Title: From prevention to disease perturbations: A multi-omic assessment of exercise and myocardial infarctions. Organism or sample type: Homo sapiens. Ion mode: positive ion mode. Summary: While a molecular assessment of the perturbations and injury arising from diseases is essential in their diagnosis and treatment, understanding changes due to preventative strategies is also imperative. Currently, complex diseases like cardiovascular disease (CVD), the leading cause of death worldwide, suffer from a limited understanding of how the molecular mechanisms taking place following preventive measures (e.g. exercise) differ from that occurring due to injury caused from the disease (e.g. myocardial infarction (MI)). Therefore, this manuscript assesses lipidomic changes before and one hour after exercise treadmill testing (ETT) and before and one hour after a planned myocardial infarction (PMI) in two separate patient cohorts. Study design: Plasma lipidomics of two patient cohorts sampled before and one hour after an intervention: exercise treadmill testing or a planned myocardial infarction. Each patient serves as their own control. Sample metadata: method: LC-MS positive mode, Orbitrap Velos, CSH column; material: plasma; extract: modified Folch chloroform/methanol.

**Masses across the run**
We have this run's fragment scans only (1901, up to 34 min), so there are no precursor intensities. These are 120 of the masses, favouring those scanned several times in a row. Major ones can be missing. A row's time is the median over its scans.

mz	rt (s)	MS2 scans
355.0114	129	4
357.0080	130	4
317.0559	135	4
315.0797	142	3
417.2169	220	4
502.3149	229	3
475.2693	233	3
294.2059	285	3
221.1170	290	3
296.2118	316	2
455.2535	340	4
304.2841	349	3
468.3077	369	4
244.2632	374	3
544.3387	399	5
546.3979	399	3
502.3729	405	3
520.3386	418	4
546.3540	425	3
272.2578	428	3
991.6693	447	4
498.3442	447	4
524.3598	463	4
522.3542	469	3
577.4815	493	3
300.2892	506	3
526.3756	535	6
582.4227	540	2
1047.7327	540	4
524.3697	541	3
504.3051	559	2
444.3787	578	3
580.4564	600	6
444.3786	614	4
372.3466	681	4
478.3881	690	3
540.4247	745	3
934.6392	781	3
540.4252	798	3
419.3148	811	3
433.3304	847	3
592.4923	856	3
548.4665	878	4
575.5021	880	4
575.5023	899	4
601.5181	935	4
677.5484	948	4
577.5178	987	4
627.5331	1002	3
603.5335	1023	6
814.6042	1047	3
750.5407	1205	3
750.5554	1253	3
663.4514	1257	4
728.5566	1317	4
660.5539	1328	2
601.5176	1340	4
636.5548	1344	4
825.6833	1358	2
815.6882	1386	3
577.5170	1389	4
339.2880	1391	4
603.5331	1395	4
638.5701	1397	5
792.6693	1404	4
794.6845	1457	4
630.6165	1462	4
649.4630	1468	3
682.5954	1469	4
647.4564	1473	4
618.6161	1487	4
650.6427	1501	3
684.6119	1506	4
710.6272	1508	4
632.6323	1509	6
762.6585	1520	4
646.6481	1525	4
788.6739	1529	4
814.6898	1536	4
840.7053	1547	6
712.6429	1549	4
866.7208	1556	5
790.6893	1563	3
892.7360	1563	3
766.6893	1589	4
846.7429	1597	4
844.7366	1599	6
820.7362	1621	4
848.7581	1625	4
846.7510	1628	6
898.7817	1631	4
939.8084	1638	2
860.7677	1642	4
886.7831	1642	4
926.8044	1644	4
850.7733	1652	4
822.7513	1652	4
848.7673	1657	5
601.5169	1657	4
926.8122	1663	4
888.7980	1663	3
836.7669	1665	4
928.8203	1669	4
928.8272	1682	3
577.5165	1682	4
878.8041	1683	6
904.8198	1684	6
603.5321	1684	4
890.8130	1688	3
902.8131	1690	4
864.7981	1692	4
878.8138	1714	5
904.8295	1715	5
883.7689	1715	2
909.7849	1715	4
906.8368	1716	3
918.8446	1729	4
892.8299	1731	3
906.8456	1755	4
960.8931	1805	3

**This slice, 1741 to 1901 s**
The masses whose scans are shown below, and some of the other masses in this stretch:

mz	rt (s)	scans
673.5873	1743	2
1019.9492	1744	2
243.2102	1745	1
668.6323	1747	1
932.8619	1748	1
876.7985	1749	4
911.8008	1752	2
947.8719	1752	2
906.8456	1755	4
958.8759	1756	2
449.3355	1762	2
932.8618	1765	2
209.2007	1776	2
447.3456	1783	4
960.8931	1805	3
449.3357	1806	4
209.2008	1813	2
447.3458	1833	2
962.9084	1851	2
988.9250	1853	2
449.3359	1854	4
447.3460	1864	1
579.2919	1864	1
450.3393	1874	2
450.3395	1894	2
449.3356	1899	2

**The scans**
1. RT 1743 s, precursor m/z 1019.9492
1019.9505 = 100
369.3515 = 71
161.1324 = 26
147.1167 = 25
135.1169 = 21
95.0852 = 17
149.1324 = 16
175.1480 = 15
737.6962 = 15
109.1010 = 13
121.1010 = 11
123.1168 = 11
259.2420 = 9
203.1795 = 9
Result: Likely formula C72H122O2 ([M+H]+, ion C72H123O2+). This scan alone may not settle the call.
Possible structures for C72H122O2 [M+H]+ (probability): CC(C)CCCC(C)C1CCC2C3CC=C4CC(CCCCCCCCC=CCCCCCCCC(=O)OC5CCC6(C)C(=CCC7C6CCC6(C)C(C(C)CCCC(C)C)CCC76)C5)CCC4(C)C3CCC12C (25%); other (75%)
Annotated peaks: m/z 1019.9505 C72H123O2+ precursor; m/z 737.6962 C54H89+; m/z 369.3515 C27H45+; m/z 259.2420 C19H31+; m/z 203.1795 C15H23+; m/z 175.1480 C13H19+; m/z 161.1324 C12H17+; m/z 149.1324 C11H17+; m/z 147.1167 C11H15+; m/z 135.1169 C10H15+; m/z 123.1168 C9H15+; m/z 121.1010 C9H13+; m/z 109.1010 C8H13+; m/z 95.0852 C7H11+

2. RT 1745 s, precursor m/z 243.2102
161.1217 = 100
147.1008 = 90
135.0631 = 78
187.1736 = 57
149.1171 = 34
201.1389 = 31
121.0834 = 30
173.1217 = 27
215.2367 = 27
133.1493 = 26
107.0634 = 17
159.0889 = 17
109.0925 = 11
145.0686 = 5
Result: Composition C18H27+; not identified further. This scan alone may not settle the call. Some main peaks are unassigned, so the spectrum may be mixed.

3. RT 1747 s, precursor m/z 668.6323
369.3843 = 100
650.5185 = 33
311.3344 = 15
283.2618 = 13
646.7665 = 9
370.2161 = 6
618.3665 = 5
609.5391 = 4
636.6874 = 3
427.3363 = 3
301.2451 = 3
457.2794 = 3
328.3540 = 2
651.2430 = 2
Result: Ion formula probably C45H82NO2+. This scan alone may not settle the call. Some main peaks are unassigned, so the spectrum may be mixed.

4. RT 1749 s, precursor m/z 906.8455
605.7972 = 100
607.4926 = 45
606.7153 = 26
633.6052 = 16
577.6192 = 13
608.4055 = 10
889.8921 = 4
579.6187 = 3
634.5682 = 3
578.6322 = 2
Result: Ion formula probably C57H112NO6+.

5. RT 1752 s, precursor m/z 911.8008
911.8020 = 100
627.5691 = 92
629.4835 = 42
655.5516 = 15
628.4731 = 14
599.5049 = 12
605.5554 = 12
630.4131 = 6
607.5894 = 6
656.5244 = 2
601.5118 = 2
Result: Composition C57H108NaO6+; not identified further. This scan alone may not settle the call.

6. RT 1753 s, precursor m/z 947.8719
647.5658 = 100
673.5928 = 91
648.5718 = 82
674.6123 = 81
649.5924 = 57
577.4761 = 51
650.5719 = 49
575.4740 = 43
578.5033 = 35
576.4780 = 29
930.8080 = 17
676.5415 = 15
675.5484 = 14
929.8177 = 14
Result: Ion formula probably C59H115N2O6+. This scan alone may not settle the call.

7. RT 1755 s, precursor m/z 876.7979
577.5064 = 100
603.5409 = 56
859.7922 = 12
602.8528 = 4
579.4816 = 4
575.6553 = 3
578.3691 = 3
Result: Ion formula probably C55H106NO6+.
Annotated peaks: m/z 577.5064 C36H67NO4+•

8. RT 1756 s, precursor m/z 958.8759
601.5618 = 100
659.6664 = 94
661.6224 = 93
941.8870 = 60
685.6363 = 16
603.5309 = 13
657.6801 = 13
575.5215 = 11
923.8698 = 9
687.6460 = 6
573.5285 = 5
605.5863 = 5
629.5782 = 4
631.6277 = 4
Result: Ion formula probably C61H116NO6+.

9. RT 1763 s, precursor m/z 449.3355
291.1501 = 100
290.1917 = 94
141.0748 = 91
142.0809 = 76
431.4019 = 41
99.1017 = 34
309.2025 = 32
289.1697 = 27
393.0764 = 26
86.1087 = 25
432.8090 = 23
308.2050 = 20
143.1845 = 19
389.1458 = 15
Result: Ion formula probably C26H45N2O4+. This scan alone may not settle the call. Some main peaks are unassigned, so the spectrum may be mixed.

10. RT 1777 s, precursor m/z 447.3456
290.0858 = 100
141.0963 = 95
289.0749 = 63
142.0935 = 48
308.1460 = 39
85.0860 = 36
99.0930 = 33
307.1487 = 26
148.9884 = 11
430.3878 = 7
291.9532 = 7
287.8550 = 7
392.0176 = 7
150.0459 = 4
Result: Ion formula probably C28H47O4+. This scan alone may not settle the call. Some main peaks are unassigned, so the spectrum may be mixed.

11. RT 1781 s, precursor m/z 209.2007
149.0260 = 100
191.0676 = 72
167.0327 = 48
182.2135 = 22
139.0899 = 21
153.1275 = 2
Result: Composition C13H25N2+; not identified further. This scan alone may not settle the call. Some main peaks are unassigned, so the spectrum may be mixed.

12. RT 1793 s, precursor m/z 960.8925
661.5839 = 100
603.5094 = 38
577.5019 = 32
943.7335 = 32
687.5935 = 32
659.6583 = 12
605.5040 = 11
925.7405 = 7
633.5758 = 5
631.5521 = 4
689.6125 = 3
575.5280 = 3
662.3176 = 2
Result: Ion formula probably C61H118NO6+. Some main peaks are unassigned, so the spectrum may be mixed.

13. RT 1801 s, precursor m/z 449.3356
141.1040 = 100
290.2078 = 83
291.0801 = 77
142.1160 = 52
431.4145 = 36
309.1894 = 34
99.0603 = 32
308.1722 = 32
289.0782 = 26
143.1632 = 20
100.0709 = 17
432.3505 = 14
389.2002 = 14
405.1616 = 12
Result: Ion formula probably C26H45N2O4+. This scan alone may not settle the call. Some main peaks are unassigned, so the spectrum may be mixed.

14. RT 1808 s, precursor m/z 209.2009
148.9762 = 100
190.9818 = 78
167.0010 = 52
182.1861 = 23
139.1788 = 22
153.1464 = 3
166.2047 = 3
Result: Composition C13H25N2+; not identified further. This scan alone may not settle the call. Some main peaks are unassigned, so the spectrum may be mixed.

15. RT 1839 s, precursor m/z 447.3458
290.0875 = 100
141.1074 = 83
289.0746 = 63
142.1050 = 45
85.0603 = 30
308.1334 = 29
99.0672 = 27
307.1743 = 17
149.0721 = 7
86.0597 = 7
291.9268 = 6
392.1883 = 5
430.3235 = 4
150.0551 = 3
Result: Ion formula probably C28H47O4+. This scan alone may not settle the call. Some main peaks are unassigned, so the spectrum may be mixed.

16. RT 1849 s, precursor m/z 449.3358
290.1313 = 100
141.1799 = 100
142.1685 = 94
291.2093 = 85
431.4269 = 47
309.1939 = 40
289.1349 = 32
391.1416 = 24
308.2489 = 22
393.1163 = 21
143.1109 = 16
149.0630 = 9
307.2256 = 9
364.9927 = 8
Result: Ion formula probably C26H45N2O4+. This scan alone may not settle the call. Some main peaks are unassigned, so the spectrum may be mixed.

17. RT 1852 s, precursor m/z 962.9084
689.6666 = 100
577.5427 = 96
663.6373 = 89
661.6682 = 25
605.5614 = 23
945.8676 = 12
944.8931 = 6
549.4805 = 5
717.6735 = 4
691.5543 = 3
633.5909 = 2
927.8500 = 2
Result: Ion formula probably C61H120NO6+. This scan alone may not settle the call.

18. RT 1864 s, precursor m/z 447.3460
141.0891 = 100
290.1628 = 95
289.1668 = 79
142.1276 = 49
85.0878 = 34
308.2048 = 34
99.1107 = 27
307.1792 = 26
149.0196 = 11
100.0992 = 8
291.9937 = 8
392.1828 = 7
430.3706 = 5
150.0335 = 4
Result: Ion formula probably C28H47O4+. This scan alone may not settle the call. Some main peaks are unassigned, so the spectrum may be mixed.

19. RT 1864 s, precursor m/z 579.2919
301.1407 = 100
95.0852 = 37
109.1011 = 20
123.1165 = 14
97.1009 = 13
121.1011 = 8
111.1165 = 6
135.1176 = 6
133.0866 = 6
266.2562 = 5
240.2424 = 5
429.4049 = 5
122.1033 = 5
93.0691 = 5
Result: Ion formula probably C32H44NaO8+.
Annotated peaks: m/z 301.1407 C16H22NaO4+; m/z 135.1176 C10H15+; m/z 123.1165 C9H15+; m/z 121.1011 C9H13+; m/z 111.1165 C8H15+; m/z 109.1011 C8H13+; m/z 97.1009 C7H13+; m/z 95.0852 C7H11+; m/z 93.0691 C7H9+

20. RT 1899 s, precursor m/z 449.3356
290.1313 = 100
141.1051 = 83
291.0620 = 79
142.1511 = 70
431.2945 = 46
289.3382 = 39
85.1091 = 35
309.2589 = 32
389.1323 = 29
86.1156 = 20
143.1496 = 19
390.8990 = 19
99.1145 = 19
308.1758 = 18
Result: Ion formula probably C26H45N2O4+. This scan alone may not settle the call. Some main peaks are unassigned, so the spectrum may be mixed.

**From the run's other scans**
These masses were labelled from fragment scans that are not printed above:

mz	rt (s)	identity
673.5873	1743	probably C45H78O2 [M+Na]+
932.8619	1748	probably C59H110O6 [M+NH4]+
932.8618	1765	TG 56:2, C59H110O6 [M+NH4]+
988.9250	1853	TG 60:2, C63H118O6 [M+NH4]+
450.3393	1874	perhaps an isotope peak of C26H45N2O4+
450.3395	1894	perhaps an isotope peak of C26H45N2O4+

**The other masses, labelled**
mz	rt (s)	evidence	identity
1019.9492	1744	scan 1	probably C72H122O2 [M+H]+
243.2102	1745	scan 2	probably C18H27+ (the spectrum may be mixed)
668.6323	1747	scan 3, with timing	probably [M+NH4]+ of the molecule that gives 673.5873 (C45H78O2)
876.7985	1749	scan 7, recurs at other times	tentatively C55H106NO6+ (perhaps background, or a peak's tail)
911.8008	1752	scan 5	probably C57H108NaO6+
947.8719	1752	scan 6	tentatively C59H115N2O6+
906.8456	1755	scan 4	tentatively C57H112NO6+
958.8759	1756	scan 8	tentatively C61H116NO6+
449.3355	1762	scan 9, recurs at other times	tentatively C26H45N2O4+ (the spectrum may be mixed) (perhaps background, or a peak's tail)
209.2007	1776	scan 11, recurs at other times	probably C13H25N2+ (the spectrum may be mixed) (perhaps background, or a peak's tail)
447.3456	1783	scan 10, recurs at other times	tentatively C28H47O4+ (the spectrum may be mixed) (perhaps background, or a peak's tail)
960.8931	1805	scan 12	tentatively C61H118NO6+ (the spectrum may be mixed)
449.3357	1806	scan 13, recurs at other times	tentatively C26H45N2O4+ (the spectrum may be mixed) (perhaps background, or a peak's tail)
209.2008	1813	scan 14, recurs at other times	probably C13H25N2+ (the spectrum may be mixed) (perhaps background, or a peak's tail)
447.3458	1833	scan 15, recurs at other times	tentatively C28H47O4+ (the spectrum may be mixed) (perhaps background, or a peak's tail)
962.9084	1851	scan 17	tentatively C61H120NO6+
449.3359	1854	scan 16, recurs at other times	tentatively C26H45N2O4+ (the spectrum may be mixed) (perhaps background, or a peak's tail)
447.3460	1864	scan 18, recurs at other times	tentatively C28H47O4+ (the spectrum may be mixed) (perhaps background, or a peak's tail)
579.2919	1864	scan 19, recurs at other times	tentatively C32H44NaO8+ (perhaps background, or a peak's tail)
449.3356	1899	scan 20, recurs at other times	tentatively C26H45N2O4+ (the spectrum may be mixed) (perhaps background, or a peak's tail)

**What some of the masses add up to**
- At 1743 s, 2 masses probably come from one molecule, C45H78O2: 673.5873 [M+Na]+ and 668.6323 [M+NH4]+.